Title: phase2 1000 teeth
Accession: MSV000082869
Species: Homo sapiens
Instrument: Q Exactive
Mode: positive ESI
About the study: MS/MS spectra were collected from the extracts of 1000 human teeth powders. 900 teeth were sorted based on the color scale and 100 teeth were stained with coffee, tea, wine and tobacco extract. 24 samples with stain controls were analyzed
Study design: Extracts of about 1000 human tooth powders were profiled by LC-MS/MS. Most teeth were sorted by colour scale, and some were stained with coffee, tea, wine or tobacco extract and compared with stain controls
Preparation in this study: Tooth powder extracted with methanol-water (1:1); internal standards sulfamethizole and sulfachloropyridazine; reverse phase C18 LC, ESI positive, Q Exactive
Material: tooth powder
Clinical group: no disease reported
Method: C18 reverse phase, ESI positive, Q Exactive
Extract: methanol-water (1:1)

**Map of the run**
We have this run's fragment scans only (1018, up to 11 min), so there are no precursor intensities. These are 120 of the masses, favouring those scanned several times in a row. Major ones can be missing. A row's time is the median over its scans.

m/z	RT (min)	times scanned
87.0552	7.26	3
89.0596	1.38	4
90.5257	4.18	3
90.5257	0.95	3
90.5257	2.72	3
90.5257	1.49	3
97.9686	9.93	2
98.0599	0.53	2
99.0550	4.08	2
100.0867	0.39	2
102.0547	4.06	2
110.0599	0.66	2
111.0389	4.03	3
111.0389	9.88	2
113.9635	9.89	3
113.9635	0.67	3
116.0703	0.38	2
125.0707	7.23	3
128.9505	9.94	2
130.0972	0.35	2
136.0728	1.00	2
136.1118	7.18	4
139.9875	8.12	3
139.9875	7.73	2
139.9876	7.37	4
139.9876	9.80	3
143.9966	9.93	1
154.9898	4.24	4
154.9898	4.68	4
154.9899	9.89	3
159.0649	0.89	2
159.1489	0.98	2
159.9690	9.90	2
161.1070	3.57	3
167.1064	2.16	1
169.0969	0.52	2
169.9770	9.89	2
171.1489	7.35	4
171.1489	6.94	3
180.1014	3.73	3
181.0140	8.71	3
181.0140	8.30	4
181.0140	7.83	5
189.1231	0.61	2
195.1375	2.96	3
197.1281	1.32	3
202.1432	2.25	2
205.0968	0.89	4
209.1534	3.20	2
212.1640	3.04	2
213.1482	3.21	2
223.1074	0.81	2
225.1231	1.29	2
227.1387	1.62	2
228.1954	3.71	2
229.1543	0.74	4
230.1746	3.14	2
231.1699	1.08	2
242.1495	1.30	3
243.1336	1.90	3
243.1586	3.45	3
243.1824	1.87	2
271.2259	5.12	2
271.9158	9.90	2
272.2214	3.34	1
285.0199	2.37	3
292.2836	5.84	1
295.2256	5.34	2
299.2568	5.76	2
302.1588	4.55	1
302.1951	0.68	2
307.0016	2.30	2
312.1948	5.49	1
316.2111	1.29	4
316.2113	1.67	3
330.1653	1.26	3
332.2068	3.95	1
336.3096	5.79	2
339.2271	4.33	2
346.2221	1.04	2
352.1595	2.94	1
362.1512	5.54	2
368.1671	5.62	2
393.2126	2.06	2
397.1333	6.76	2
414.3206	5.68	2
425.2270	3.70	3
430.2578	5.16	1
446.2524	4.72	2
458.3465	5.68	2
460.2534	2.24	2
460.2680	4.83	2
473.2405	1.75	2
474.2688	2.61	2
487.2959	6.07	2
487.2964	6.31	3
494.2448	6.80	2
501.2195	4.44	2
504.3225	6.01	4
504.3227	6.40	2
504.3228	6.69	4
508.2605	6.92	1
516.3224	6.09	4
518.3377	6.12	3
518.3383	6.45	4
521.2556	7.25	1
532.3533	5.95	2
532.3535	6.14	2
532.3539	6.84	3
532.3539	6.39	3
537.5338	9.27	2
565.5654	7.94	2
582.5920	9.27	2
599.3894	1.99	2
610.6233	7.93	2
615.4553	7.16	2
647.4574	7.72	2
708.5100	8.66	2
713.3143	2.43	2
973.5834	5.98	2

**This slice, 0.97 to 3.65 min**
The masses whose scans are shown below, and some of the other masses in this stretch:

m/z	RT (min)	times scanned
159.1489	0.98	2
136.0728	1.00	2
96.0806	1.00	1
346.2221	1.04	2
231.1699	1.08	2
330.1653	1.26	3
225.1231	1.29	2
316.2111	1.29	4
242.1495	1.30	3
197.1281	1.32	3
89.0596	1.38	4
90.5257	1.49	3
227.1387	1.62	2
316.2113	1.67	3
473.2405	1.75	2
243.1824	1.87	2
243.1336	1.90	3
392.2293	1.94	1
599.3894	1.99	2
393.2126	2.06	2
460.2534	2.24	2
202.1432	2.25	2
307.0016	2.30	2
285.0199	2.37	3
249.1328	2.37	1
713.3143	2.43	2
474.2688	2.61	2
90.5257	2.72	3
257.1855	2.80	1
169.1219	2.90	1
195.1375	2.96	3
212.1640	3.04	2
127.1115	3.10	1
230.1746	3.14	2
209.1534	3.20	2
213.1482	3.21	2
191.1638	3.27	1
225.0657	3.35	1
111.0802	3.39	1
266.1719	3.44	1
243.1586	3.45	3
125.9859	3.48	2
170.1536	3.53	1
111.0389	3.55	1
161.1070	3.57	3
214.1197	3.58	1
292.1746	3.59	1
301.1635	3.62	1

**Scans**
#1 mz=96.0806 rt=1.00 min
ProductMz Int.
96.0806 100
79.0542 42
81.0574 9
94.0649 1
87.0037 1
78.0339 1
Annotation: The ion is C6H10N+.
Assigned peaks: 96.0806: precursor; 79.0542: C6H7+

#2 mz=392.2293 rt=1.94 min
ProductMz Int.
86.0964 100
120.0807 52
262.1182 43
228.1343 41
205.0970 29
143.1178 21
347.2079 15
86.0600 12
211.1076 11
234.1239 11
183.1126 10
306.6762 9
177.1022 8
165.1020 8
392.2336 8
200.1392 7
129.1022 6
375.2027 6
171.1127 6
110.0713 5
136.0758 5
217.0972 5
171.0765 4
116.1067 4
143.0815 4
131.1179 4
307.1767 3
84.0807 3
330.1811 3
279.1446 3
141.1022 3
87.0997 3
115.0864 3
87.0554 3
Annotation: C19H30N5O4+; most likely C19H29N5O4 as [M+H]+. No structure assigned.
Assigned peaks: 375.2027: C19H27N4O4+; 347.2079: C18H27N4O3+; 262.1182: C13H16N3O3+; 234.1239: C12H16N3O2+; 228.1343: C10H18N3O3+; 217.0972: C12H13N2O2+; 211.1076: C10H15N2O3+; 205.0970: C11H13N2O2+; 200.1392: C9H18N3O2+; 183.1126: C9H15N2O2+; 177.1022: C10H13N2O+; 171.1127: C8H15N2O2+; 171.0765: C7H11N2O3+; 165.1020: C9H13N2O+; 143.1178: C7H15N2O+; 136.0758: C8H10NO+; 129.1022: C6H13N2O+; 120.0807: C8H10N+; 110.0713: C5H8N3+; 86.0964: C5H12N+; 86.0600: C4H8NO+

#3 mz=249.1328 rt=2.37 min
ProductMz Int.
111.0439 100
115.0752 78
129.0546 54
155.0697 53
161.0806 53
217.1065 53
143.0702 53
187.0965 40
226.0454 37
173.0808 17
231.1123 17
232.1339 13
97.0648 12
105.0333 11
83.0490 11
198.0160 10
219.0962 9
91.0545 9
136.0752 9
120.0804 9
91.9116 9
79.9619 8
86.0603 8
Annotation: C11H21O6+; most likely C11H20O6 as [M+H]+. No structure assigned.
Chance of each structure for C11H20O6 [M+H]+: 6-O-[2-(2-hydroxyethoxy)ethyl] 1-O-methyl hexanedioate, COC(=O)CCCCC(=O)OCCOCCO (in silico) 0.13; O=C(O)CCCCCC(=O)OCCOCCO (in silico) 0.04; something else 0.83
Assigned peaks: 217.1065: C10H17O5+; 187.0965: C9H15O4+; 173.0808: C8H13O4+; 161.0806: C7H13O4+; 155.0697: C8H11O3+; 143.0702: C7H11O3+; 129.0546: C6H9O3+; 115.0752: C6H11O2+; 111.0439: C6H7O2+; 105.0333: C7H5O+; 97.0648: C6H9O+; 91.0545: C7H7+; 83.0490: C5H7O+

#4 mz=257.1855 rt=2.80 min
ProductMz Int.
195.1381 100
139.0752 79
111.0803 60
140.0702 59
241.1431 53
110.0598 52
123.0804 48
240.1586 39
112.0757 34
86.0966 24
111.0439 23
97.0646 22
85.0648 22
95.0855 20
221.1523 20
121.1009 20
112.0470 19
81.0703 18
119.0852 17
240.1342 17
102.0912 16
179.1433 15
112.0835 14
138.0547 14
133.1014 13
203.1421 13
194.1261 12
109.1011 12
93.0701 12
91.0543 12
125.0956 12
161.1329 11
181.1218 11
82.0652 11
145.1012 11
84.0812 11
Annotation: The ion is C13H25N2O3+.
Assigned peaks: 240.1586: C13H22NO3+; 195.1381: C12H19O2+; 181.1218: C11H17O2+; 179.1433: C12H19O+; 161.1329: C12H17+; 145.1012: C11H13+; 140.0702: C7H10NO2+; 139.0752: C8H11O2+; 138.0547: C7H8NO2+; 133.1014: C10H13+; 125.0956: C8H13O+; 123.0804: C8H11O+; 121.1009: C9H13+; 119.0852: C9H11+; 112.0757: C6H10NO+; 111.0803: C7H11O+; 111.0439: C6H7O2+; 110.0598: C6H8NO+; 109.1011: C8H13+; 102.0912: C5H12NO+; 97.0646: C6H9O+; 95.0855: C7H11+; 93.0701: C7H9+; 91.0543: C7H7+; 86.0966: C5H12N+; 85.0648: C5H9O+; 84.0812: C5H10N+; 82.0652: C5H8N+; 81.0703: C6H9+

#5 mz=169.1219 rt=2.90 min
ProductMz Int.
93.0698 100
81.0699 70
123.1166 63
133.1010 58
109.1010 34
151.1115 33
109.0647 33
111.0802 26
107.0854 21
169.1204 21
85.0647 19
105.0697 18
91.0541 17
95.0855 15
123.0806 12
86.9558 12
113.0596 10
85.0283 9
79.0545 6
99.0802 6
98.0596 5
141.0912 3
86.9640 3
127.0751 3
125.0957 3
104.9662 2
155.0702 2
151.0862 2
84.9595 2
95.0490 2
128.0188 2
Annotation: The ion is C10H17O2+. Likely class: Lactones.
Assigned peaks: 169.1204: precursor; 151.1115: C10H15O+; 133.1010: C10H13+; 123.1166: C9H15+; 123.0806: C8H11O+; 113.0596: C6H9O2+; 111.0802: C7H11O+; 109.1010: C8H13+; 109.0647: C7H9O+; 107.0854: C8H11+; 105.0697: C8H9+; 99.0802: C6H11O+; 95.0855: C7H11+; 93.0698: C7H9+; 91.0541: C7H7+; 85.0647: C5H9O+; 85.0283: C4H5O2+; 81.0699: C6H9+; 79.0545: C6H7+

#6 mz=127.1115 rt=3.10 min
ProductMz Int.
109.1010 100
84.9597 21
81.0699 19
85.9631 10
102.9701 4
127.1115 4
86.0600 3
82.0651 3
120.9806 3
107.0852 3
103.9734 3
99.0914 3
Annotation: The ion is C8H15O+.
Assigned peaks: 127.1115: precursor; 109.1010: C8H13+; 81.0699: C6H9+

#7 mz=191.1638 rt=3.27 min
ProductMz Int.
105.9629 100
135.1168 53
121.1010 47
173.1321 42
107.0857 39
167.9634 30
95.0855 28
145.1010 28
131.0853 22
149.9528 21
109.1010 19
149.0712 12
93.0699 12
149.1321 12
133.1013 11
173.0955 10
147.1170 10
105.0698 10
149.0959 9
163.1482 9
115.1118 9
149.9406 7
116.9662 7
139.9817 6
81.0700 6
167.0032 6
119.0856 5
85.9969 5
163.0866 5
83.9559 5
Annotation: Small ions: 115.1118 C7H15O+.

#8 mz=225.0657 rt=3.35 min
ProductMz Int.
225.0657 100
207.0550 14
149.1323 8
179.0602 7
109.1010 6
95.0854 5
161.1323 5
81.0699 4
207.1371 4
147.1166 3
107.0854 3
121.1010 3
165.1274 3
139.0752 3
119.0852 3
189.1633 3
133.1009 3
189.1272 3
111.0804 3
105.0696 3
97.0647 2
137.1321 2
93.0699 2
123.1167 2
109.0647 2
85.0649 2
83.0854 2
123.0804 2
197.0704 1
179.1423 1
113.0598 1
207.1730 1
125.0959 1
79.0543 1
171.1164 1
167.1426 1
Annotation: The ion is C13H9N2O2+. This scan alone may not settle the call.

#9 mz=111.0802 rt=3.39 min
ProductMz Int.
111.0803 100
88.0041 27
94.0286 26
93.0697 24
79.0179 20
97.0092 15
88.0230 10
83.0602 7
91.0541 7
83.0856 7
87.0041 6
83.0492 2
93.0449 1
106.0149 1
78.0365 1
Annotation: C7H11O+; most likely C7H10O as [M+H]+. No structure assigned.

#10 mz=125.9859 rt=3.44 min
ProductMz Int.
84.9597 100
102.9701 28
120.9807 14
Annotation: Likely calcium adduct ion: CaC3H4NO2+.

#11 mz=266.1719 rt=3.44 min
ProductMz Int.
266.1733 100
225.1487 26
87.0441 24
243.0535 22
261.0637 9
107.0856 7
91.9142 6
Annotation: C13H25NNaO3+; most likely C13H25NO3 as [M+Na]+. No structure assigned. Likely class: Fatty Acyls. This ion alone may not settle the call.
Assigned peaks: 266.1733: precursor; 225.1487: C13H21O3+; 107.0856: C8H11+; 87.0441: C4H7O2+

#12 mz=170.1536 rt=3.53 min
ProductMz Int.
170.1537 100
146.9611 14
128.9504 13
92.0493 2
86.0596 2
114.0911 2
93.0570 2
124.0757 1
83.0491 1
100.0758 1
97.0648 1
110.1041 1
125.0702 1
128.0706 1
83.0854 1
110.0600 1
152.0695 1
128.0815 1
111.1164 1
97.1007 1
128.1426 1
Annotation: The ion is C10H20NO+. This scan alone may not settle the call.

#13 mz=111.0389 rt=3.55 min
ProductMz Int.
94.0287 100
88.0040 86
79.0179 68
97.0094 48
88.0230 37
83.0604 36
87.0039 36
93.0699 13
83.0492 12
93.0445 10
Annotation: No annotation.

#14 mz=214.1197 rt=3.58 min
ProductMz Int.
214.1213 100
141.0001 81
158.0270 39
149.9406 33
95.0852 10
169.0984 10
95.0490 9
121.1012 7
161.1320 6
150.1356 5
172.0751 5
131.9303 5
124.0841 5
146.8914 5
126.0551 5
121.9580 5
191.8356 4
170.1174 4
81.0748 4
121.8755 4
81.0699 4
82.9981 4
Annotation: The ion is C12H17NNaO+. This ion alone may not settle the call.

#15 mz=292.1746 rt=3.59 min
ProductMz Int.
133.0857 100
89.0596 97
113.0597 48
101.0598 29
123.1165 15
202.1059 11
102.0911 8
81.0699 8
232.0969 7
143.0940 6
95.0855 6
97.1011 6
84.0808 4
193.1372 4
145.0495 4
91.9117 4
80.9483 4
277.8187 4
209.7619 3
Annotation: Tentative composition C13H26NO6+.
Assigned peaks: 133.0857: C6H13O3+; 123.1165: C9H15+; 113.0597: C6H9O2+; 102.0911: C5H12NO+; 101.0598: C5H9O2+; 97.1011: C7H13+; 95.0855: C7H11+; 89.0596: C4H9O2+; 84.0808: C5H10N+; 81.0699: C6H9+

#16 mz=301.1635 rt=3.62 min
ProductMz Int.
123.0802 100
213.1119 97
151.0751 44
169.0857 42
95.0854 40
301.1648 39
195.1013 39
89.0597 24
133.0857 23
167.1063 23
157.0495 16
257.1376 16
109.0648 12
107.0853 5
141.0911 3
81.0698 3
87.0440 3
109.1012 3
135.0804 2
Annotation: Tentative composition C15H25O6+. This ion alone may not settle the call.
Assigned peaks: 301.1648: precursor; 257.1376: C13H21O5+; 213.1119: C11H17O4+; 195.1013: C11H15O3+; 169.0857: C9H13O3+; 167.1063: C10H15O2+; 157.0495: C7H9O4+; 151.0751: C9H11O2+; 133.0857: C6H13O3+; 123.0802: C8H11O+; 109.0648: C7H9O+; 107.0853: C8H11+; 95.0854: C7H11+; 89.0597: C4H9O2+

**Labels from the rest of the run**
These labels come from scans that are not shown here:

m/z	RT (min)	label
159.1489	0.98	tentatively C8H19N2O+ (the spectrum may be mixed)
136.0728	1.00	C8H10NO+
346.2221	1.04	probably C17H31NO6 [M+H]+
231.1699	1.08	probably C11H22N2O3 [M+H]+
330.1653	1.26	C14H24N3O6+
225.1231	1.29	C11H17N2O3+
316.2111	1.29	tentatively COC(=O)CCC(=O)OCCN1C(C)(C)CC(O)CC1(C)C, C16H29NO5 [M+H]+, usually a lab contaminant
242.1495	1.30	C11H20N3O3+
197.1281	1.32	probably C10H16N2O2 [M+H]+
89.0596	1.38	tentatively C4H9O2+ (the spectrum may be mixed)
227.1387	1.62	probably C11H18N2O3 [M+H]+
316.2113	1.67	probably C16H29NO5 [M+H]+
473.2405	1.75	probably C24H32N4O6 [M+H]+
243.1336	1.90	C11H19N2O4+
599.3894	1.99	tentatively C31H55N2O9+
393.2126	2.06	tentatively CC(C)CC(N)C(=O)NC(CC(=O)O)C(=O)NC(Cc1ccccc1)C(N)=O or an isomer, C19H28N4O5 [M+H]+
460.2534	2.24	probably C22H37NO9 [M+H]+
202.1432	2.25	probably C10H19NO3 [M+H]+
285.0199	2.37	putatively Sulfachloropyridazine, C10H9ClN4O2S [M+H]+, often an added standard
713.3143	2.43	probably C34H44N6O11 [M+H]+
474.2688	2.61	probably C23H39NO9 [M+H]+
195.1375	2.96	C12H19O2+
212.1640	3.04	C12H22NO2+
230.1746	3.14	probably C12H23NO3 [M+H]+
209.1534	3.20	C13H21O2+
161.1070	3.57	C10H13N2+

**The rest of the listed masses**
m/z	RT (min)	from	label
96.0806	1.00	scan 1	C6H10N+
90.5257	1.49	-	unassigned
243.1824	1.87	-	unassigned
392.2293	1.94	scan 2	probably C19H29N5O4 [M+H]+
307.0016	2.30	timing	probably [M+Na]+ of the molecule that gives 285.0199 (putatively Sulfachloropyridazine), often an added standard
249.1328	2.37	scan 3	probably C11H20O6 [M+H]+
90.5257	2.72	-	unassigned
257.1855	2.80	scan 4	C13H25N2O3+
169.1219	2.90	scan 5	C10H17O2+
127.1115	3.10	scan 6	C8H15O+
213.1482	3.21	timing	probably [M+H-NH3]+ of the molecule that gives 230.1746 (C12H23NO3)
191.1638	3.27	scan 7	unassigned
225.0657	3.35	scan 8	probably C13H9N2O2+
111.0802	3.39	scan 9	probably C7H10O [M+H]+
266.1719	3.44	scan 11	probably C13H25NO3 [M+Na]+
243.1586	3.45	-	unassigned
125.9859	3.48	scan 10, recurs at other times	probably a calcium adduct ion (perhaps background, or a peak's tail)
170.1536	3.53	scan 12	probably C10H20NO+
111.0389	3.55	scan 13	unassigned
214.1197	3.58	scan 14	probably C12H17NNaO+
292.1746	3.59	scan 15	tentatively C13H26NO6+
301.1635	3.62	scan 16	tentatively C15H25O6+

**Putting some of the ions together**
- At 2.37 min, 2 masses probably come from one molecule, putatively Sulfachloropyridazine (C10H9ClN4O2S), often an added standard: 285.0199 [M+H]+ and 307.0016 [M+Na]+.
- At 3.14 min, 2 masses probably come from one molecule, C12H23NO3: 230.1746 [M+H]+ and 213.1482 [M+H-NH3]+.